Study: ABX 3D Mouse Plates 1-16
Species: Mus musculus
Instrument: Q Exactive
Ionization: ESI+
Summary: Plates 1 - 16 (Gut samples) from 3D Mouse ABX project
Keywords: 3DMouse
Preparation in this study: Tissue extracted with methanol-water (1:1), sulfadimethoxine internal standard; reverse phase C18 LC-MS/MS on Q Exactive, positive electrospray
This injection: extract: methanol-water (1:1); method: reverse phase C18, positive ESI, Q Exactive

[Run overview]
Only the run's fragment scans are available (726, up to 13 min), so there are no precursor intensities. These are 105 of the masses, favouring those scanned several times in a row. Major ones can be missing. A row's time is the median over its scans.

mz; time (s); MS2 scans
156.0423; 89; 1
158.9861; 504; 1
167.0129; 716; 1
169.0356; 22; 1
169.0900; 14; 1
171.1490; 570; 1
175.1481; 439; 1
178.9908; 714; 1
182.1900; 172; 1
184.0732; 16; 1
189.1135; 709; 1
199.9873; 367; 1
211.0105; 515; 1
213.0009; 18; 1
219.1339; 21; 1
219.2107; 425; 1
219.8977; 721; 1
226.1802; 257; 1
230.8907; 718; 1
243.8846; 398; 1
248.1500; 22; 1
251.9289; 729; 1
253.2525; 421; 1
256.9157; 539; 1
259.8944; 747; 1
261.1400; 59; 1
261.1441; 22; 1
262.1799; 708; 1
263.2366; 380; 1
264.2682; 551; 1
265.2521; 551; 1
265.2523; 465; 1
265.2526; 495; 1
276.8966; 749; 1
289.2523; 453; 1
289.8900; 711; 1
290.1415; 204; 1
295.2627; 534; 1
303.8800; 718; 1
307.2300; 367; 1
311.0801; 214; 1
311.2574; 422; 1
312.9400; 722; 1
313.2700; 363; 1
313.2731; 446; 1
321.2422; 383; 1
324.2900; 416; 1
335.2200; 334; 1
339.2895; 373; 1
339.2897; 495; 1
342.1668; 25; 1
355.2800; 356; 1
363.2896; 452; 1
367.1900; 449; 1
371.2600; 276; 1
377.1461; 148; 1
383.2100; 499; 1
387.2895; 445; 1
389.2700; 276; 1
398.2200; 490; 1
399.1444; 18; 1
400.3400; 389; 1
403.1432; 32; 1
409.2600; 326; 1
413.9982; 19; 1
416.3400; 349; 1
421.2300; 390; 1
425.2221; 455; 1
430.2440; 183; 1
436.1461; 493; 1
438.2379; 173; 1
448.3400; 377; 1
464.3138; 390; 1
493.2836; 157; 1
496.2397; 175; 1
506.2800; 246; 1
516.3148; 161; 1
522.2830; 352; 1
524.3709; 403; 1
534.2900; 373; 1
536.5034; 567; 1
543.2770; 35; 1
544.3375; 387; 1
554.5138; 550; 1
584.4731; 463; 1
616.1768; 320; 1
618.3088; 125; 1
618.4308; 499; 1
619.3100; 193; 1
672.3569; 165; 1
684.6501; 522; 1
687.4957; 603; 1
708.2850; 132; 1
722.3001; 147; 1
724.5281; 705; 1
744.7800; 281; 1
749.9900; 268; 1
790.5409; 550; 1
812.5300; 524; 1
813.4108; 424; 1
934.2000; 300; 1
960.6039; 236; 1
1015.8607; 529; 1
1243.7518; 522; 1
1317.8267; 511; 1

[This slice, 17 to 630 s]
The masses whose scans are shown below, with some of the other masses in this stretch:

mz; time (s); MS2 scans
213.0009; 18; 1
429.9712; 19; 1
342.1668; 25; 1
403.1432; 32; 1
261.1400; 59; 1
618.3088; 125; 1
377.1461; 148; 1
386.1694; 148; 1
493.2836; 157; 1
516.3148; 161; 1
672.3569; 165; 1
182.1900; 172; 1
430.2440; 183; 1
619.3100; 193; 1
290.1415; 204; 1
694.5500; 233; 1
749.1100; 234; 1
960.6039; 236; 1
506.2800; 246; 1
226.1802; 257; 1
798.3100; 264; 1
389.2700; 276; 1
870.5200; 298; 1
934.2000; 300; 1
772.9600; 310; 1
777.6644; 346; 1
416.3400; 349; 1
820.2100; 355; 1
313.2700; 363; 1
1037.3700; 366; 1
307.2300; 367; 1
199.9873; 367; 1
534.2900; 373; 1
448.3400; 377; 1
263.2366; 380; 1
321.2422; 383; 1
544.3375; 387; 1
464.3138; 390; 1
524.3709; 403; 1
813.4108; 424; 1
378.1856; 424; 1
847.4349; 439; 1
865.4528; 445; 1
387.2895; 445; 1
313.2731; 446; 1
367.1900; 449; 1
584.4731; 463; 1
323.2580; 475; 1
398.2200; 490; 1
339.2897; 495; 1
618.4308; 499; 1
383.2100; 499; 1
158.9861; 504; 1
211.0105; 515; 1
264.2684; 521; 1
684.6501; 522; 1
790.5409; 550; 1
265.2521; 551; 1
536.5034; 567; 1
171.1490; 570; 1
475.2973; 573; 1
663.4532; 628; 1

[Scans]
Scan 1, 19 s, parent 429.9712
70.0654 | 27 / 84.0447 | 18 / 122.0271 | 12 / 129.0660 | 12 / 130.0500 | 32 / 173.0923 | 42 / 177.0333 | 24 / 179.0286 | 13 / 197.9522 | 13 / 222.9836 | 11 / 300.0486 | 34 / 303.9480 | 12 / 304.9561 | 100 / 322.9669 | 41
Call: Fragments with one fitting formula: 173.0923 C7H13N2O3+, 130.0500 C5H8NO3+, 129.0660 C5H9N2O2+, 84.0447 C4H6NO+, 70.0654 C4H8N+. Possible markers: 84.0447 (glutamate or glutamine fragment), 70.0654 (proline immonium). Formula: undetermined. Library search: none.

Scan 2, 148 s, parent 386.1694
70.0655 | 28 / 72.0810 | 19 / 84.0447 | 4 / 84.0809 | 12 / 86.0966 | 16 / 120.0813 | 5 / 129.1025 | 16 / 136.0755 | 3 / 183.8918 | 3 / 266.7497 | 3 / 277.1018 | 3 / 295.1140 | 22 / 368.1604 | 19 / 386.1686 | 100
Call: Level 4: C21H24FN3OS | [M+H]+.
Annotated peaks: m/z 70.0655 C4H8N+; m/z 72.0810 C4H10N+; m/z 84.0447 C4H6NO+; m/z 84.0809 C5H10N+; m/z 86.0966 C5H12N+; m/z 129.1025 C6H13N2O+; m/z 136.0755 C8H10NO+; m/z 277.1018 C19H14FO+; m/z 368.1604 C21H23FN3S+ (H2O lost); m/z 386.1686 C21H25FN3OS+ precursor

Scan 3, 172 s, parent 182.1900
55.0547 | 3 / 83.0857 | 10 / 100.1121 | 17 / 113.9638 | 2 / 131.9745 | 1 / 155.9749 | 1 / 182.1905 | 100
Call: Composition C12H24N+; not identified further.
Annotated peaks: m/z 55.0547 C4H7+; m/z 83.0857 C6H11+ (C6H13N lost); m/z 100.1121 C6H14N+ (C6H10 lost); m/z 182.1905 C12H24N+ precursor

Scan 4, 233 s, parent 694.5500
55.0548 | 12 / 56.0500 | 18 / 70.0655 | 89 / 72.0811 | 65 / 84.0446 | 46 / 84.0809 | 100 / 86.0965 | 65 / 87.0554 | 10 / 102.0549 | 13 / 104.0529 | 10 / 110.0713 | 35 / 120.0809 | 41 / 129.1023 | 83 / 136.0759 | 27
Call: Fragments with one fitting formula: 136.0759 C8H10NO+, 129.1023 C6H13N2O+, 120.0809 C8H10N+, 110.0713 C5H8N3+, 102.0549 C4H8NO2+, 87.0554 C3H7N2O+, 86.0965 C5H12N+, 84.0809 C5H10N+, 84.0446 C4H6NO+, 72.0811 C4H10N+, 70.0655 C4H8N+, 56.0500 C3H6N+, 55.0548 C4H7+. Possible markers: 136.0759 (tyrosine immonium), 120.0809 (phenylalanine immonium), 110.0713 (histidine immonium). Formula: undetermined. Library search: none.

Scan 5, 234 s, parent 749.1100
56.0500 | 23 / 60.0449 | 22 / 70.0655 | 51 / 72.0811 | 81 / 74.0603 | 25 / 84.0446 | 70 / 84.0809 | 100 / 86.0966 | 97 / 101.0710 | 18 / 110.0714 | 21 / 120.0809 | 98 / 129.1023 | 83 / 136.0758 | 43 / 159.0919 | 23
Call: Fragments with one fitting formula: 159.0919 C10H11N2+, 136.0758 C8H10NO+, 129.1023 C6H13N2O+, 120.0809 C8H10N+, 110.0714 C5H8N3+, 101.0710 C4H9N2O+, 86.0966 C5H12N+, 84.0809 C5H10N+, 84.0446 C4H6NO+, 74.0603 C3H8NO+, 72.0811 C4H10N+, 70.0655 C4H8N+, 60.0449 C2H6NO+, 56.0500 C3H6N+. Possible markers: 159.0919 (tryptophan immonium), 136.0758 (tyrosine immonium), 120.0809 (phenylalanine immonium). Formula: undetermined. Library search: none.

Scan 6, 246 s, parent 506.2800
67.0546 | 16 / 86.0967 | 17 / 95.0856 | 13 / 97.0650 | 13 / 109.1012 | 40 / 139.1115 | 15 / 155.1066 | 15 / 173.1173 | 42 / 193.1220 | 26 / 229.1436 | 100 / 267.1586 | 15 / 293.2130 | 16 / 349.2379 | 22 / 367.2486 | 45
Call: Fragments with one fitting formula: 173.1173 C9H17O3+, 155.1066 C9H15O2+, 109.1012 C8H13+, 97.0650 C6H9O+, 95.0856 C7H11+, 86.0967 C5H12N+, 67.0546 C5H7+. Possible markers: 86.0967 (leucine or isoleucine immonium). Tentative formulas, best first: C24H46NO6P2+ 0.20. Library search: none.

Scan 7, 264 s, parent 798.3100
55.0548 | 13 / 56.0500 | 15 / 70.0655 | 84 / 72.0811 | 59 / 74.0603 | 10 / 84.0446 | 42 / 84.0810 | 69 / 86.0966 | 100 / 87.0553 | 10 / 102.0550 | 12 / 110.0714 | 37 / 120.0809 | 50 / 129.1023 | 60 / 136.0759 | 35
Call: Fragments with one fitting formula: 136.0759 C8H10NO+, 129.1023 C6H13N2O+, 120.0809 C8H10N+, 110.0714 C5H8N3+, 102.0550 C4H8NO2+, 87.0553 C3H7N2O+, 86.0966 C5H12N+, 84.0810 C5H10N+, 84.0446 C4H6NO+, 74.0603 C3H8NO+, 72.0811 C4H10N+, 70.0655 C4H8N+, 56.0500 C3H6N+, 55.0548 C4H7+. Possible markers: 136.0759 (tyrosine immonium), 120.0809 (phenylalanine immonium), 110.0714 (histidine immonium). Formula: undetermined. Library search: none.

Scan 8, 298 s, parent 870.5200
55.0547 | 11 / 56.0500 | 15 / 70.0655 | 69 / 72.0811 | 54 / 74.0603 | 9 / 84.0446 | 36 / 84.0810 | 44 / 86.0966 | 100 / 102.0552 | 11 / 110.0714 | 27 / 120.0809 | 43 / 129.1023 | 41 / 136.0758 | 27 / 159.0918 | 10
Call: Fragments with one fitting formula: 159.0918 C10H11N2+, 136.0758 C8H10NO+, 129.1023 C6H13N2O+, 120.0809 C8H10N+, 110.0714 C5H8N3+, 102.0552 C4H8NO2+, 86.0966 C5H12N+, 84.0810 C5H10N+, 84.0446 C4H6NO+, 74.0603 C3H8NO+, 72.0811 C4H10N+, 70.0655 C4H8N+, 56.0500 C3H6N+, 55.0547 C4H7+. Possible markers: 136.0758 (tyrosine immonium), 120.0809 (phenylalanine immonium), 110.0714 (histidine immonium). Formula: undetermined. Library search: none.

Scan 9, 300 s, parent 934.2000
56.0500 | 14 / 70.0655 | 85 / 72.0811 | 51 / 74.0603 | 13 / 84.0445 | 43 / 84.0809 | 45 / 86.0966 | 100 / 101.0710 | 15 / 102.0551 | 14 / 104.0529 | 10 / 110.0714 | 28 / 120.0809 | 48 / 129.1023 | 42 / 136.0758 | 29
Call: Fragments with one fitting formula: 136.0758 C8H10NO+, 129.1023 C6H13N2O+, 120.0809 C8H10N+, 110.0714 C5H8N3+, 102.0551 C4H8NO2+, 101.0710 C4H9N2O+, 86.0966 C5H12N+, 84.0809 C5H10N+, 84.0445 C4H6NO+, 74.0603 C3H8NO+, 72.0811 C4H10N+, 70.0655 C4H8N+, 56.0500 C3H6N+. Possible markers: 136.0758 (tyrosine immonium), 120.0809 (phenylalanine immonium), 110.0714 (histidine immonium). Formula: undetermined. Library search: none.

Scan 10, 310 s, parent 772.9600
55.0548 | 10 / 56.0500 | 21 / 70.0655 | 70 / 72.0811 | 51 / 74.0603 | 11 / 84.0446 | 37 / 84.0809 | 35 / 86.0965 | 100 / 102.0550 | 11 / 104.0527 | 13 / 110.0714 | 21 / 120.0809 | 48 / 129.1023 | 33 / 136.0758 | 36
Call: Fragments with one fitting formula: 136.0758 C8H10NO+, 129.1023 C6H13N2O+, 120.0809 C8H10N+, 110.0714 C5H8N3+, 102.0550 C4H8NO2+, 86.0965 C5H12N+, 84.0809 C5H10N+, 84.0446 C4H6NO+, 74.0603 C3H8NO+, 72.0811 C4H10N+, 70.0655 C4H8N+, 56.0500 C3H6N+, 55.0548 C4H7+. Possible markers: 136.0758 (tyrosine immonium), 120.0809 (phenylalanine immonium), 110.0714 (histidine immonium). Formula: undetermined. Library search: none.

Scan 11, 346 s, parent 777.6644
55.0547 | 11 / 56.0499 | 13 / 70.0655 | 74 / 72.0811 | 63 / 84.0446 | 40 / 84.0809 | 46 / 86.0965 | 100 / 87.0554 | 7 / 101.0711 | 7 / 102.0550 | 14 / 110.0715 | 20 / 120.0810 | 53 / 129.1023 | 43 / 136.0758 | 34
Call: Fragments with one fitting formula: 136.0758 C8H10NO+, 129.1023 C6H13N2O+, 120.0810 C8H10N+, 110.0715 C5H8N3+, 102.0550 C4H8NO2+, 101.0711 C4H9N2O+, 87.0554 C3H7N2O+, 86.0965 C5H12N+, 84.0809 C5H10N+, 84.0446 C4H6NO+, 72.0811 C4H10N+, 70.0655 C4H8N+, 56.0499 C3H6N+, 55.0547 C4H7+. Possible markers: 136.0758 (tyrosine immonium), 120.0810 (phenylalanine immonium), 110.0715 (histidine immonium). Formula: undetermined. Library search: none.

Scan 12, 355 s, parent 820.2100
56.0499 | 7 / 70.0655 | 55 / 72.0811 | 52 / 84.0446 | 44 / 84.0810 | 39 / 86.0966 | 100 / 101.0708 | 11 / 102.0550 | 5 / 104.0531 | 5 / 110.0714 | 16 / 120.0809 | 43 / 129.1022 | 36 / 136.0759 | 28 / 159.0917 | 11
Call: Fragments with one fitting formula: 159.0917 C10H11N2+, 136.0759 C8H10NO+, 129.1022 C6H13N2O+, 120.0809 C8H10N+, 110.0714 C5H8N3+, 102.0550 C4H8NO2+, 101.0708 C4H9N2O+, 86.0966 C5H12N+, 84.0810 C5H10N+, 84.0446 C4H6NO+, 72.0811 C4H10N+, 70.0655 C4H8N+, 56.0499 C3H6N+. Possible markers: 136.0759 (tyrosine immonium), 120.0809 (phenylalanine immonium), 110.0714 (histidine immonium). Formula: undetermined. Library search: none.

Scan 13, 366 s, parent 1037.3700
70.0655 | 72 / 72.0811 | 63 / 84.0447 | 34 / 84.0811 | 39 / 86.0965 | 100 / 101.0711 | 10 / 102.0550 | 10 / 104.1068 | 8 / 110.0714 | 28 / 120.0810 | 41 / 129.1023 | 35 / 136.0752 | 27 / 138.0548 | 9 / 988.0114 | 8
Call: Fragments with one fitting formula: 138.0548 C7H8NO2+, 129.1023 C6H13N2O+, 120.0810 C8H10N+, 110.0714 C5H8N3+, 104.1068 C5H14NO+, 102.0550 C4H8NO2+, 101.0711 C4H9N2O+, 86.0965 C5H12N+, 84.0811 C5H10N+, 84.0447 C4H6NO+, 72.0811 C4H10N+, 70.0655 C4H8N+. Possible markers: 120.0810 (phenylalanine immonium), 110.0714 (histidine immonium), 86.0965 (leucine or isoleucine immonium). Formula: undetermined. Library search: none.

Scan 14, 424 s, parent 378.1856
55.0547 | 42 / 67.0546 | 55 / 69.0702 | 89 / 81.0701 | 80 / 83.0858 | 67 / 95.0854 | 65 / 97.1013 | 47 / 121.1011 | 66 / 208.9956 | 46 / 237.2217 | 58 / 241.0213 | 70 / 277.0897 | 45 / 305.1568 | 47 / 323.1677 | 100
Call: Fragments with one fitting formula: 121.1011 C9H13+, 97.1013 C7H13+, 95.0854 C7H11+, 83.0858 C6H11+, 81.0701 C6H9+, 69.0702 C5H9+, 67.0546 C5H7+, 55.0547 C4H7+. Formula: undetermined. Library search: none.

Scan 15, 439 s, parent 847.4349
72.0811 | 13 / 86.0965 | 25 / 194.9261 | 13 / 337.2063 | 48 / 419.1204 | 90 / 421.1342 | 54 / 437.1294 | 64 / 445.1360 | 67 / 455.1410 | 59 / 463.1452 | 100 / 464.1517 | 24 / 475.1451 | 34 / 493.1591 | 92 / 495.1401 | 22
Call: Fragments with one fitting formula: 86.0965 C5H12N+, 72.0811 C4H10N+. Possible markers: 86.0965 (leucine or isoleucine immonium). Formula: undetermined. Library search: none.

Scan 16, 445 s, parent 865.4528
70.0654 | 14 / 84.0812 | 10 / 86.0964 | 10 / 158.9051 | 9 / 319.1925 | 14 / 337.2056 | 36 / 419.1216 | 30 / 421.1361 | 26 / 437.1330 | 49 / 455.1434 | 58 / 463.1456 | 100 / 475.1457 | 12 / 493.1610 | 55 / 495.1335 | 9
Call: Fragments with one fitting formula: 86.0964 C5H12N+, 84.0812 C5H10N+, 70.0654 C4H8N+. Formula: undetermined. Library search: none.

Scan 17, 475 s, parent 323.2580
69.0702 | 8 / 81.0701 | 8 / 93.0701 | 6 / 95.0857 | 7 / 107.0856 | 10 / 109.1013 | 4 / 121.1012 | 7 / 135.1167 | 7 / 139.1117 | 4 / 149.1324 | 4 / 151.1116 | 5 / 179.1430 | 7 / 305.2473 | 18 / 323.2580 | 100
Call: Level 3: related to FA 18:3;O, with +C2H4 (+28.0313 Da). So [M+H]+ of C20H34O3. Treat the relationship as a lead only.
Annotated peaks: m/z 69.0702 C5H9+; m/z 81.0701 C6H9+; m/z 93.0701 C7H9+; m/z 95.0857 C7H11+; m/z 107.0856 C8H11+; m/z 109.1013 C8H13+; m/z 121.1012 C9H13+; m/z 135.1167 C10H15+; m/z 139.1117 C9H15O+; m/z 149.1324 C11H17+; m/z 151.1116 C10H15O+; m/z 179.1430 C12H19O+; m/z 305.2473 C20H33O2+ (H2O lost); m/z 323.2580 C20H35O3+ precursor

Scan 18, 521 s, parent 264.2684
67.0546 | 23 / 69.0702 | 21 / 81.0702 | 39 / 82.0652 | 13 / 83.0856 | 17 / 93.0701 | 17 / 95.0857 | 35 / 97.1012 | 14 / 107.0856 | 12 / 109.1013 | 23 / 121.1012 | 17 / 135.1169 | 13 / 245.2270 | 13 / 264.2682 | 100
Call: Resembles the [M+H-H2O]+ spectrum of FA 18:1 (m/z 265.2526); the precursor differs by +HN -O. Ion formula C18H34N+. Reads as O replaced by NH (such as acid to amide). Treat the relationship as a lead only.
Annotated peaks: m/z 67.0546 C5H7+; m/z 69.0702 C5H9+; m/z 81.0702 C6H9+; m/z 82.0652 C5H8N+; m/z 83.0856 C6H11+; m/z 93.0701 C7H9+; m/z 95.0857 C7H11+; m/z 97.1012 C7H13+; m/z 107.0856 C8H11+; m/z 109.1013 C8H13+; m/z 121.1012 C9H13+; m/z 135.1169 C10H15+; m/z 264.2682 C18H34N+ precursor

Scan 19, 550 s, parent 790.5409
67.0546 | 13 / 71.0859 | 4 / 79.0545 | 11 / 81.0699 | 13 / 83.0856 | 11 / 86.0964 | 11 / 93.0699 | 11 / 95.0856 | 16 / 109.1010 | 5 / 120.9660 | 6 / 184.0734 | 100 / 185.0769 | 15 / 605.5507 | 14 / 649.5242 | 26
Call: Composition C45H77NO8P+; not identified further. Likely class: Glycerophospholipids.
Annotated peaks: m/z 67.0546 C5H7+; m/z 71.0859 C5H11+; m/z 79.0545 C6H7+; m/z 81.0699 C6H9+; m/z 83.0856 C6H11+; m/z 86.0964 C5H12N+; m/z 93.0699 C7H9+; m/z 95.0856 C7H11+; m/z 109.1010 C8H13+; m/z 184.0734 C5H15NO4P+; m/z 605.5507 C39H73O4+

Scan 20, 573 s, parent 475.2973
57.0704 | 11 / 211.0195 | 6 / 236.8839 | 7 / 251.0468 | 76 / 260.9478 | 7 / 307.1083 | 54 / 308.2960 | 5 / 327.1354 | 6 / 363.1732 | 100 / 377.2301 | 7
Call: Tentatively bis(2,4-ditert-butylphenyl) hydrogen phosphate, CC(C)(C)c1ccc(OP(=O)(O)Oc2ccc(C(C)(C)C)cc2C(C)(C)C)c(C(C)(C)C)c1 (C28H43O4P, [M+H]+). Likely class: Organic phosphoric acids and derivatives.
Ranked candidates for C28H43O4P [M+H]+: bis(2,4-ditert-butylphenyl) hydrogen phosphate, CC(C)(C)c1ccc(OP(=O)(O)Oc2ccc(C(C)(C)C)cc2C(C)(C)C)c(C(C)(C)C)c1 (0.56); not listed (0.44)
Annotated peaks: m/z 57.0704 C4H9+; m/z 251.0468 C12H12O4P+; m/z 307.1083 C16H20O4P+; m/z 363.1732 C20H28O4P+

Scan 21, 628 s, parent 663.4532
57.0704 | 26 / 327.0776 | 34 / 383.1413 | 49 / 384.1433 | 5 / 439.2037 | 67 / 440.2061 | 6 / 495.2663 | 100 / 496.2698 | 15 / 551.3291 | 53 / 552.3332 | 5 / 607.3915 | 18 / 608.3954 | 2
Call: Composition C42H64O4P+; not identified further.
Annotated peaks: m/z 57.0704 C4H9+; m/z 327.0776 C18H16O4P+; m/z 383.1413 C22H24O4P+; m/z 439.2037 C26H32O4P+; m/z 495.2663 C30H40O4P+; m/z 551.3291 C34H48O4P+; m/z 607.3915 C38H56O4P+ (C4H8 lost)

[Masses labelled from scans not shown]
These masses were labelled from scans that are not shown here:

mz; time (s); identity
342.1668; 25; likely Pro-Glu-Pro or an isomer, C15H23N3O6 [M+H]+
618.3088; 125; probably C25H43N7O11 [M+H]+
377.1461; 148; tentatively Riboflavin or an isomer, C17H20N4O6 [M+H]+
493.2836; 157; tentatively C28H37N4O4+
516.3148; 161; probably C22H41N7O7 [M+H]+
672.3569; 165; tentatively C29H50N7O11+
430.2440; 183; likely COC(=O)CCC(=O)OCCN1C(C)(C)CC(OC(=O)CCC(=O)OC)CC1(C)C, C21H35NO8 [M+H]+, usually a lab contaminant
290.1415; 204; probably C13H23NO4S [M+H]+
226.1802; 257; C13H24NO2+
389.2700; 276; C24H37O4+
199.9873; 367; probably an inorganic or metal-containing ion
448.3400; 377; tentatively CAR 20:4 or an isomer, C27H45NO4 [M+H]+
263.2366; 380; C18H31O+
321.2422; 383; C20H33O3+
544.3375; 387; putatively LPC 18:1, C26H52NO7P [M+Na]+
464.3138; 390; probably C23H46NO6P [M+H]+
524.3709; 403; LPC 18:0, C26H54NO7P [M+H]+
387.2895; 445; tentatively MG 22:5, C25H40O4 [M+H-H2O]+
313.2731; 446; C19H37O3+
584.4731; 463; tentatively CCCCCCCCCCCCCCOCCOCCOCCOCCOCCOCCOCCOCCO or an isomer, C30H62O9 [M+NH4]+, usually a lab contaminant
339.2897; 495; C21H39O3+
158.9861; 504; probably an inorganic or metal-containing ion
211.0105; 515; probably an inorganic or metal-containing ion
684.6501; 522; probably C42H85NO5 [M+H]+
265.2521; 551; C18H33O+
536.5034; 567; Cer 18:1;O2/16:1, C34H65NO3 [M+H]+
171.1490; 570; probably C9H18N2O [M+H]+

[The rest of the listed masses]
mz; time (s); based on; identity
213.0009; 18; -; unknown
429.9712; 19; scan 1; unknown
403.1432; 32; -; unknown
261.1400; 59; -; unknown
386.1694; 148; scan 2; probably C21H24FN3OS [M+H]+
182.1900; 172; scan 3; C12H24N+
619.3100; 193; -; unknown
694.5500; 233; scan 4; unknown
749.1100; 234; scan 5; unknown
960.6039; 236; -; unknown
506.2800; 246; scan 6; unknown
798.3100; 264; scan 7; unknown
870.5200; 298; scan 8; unknown
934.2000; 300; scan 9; unknown
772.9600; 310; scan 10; unknown
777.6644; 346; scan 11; unknown
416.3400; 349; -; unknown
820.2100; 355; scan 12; unknown
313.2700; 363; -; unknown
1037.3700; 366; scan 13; unknown
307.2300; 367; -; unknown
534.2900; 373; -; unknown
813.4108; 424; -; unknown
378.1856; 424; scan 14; unknown
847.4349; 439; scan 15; unknown
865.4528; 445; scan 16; unknown
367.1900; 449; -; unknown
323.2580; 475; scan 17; probably C20H34O3 [M+H]+
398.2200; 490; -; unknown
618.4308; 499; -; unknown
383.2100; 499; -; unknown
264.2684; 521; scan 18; C18H34N+
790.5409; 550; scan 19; C45H77NO8P+
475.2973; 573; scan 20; tentatively bis(2,4-ditert-butylphenyl) hydrogen phosphate, C28H43O4P [M+H]+, usually a lab contaminant
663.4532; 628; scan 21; C42H64O4P+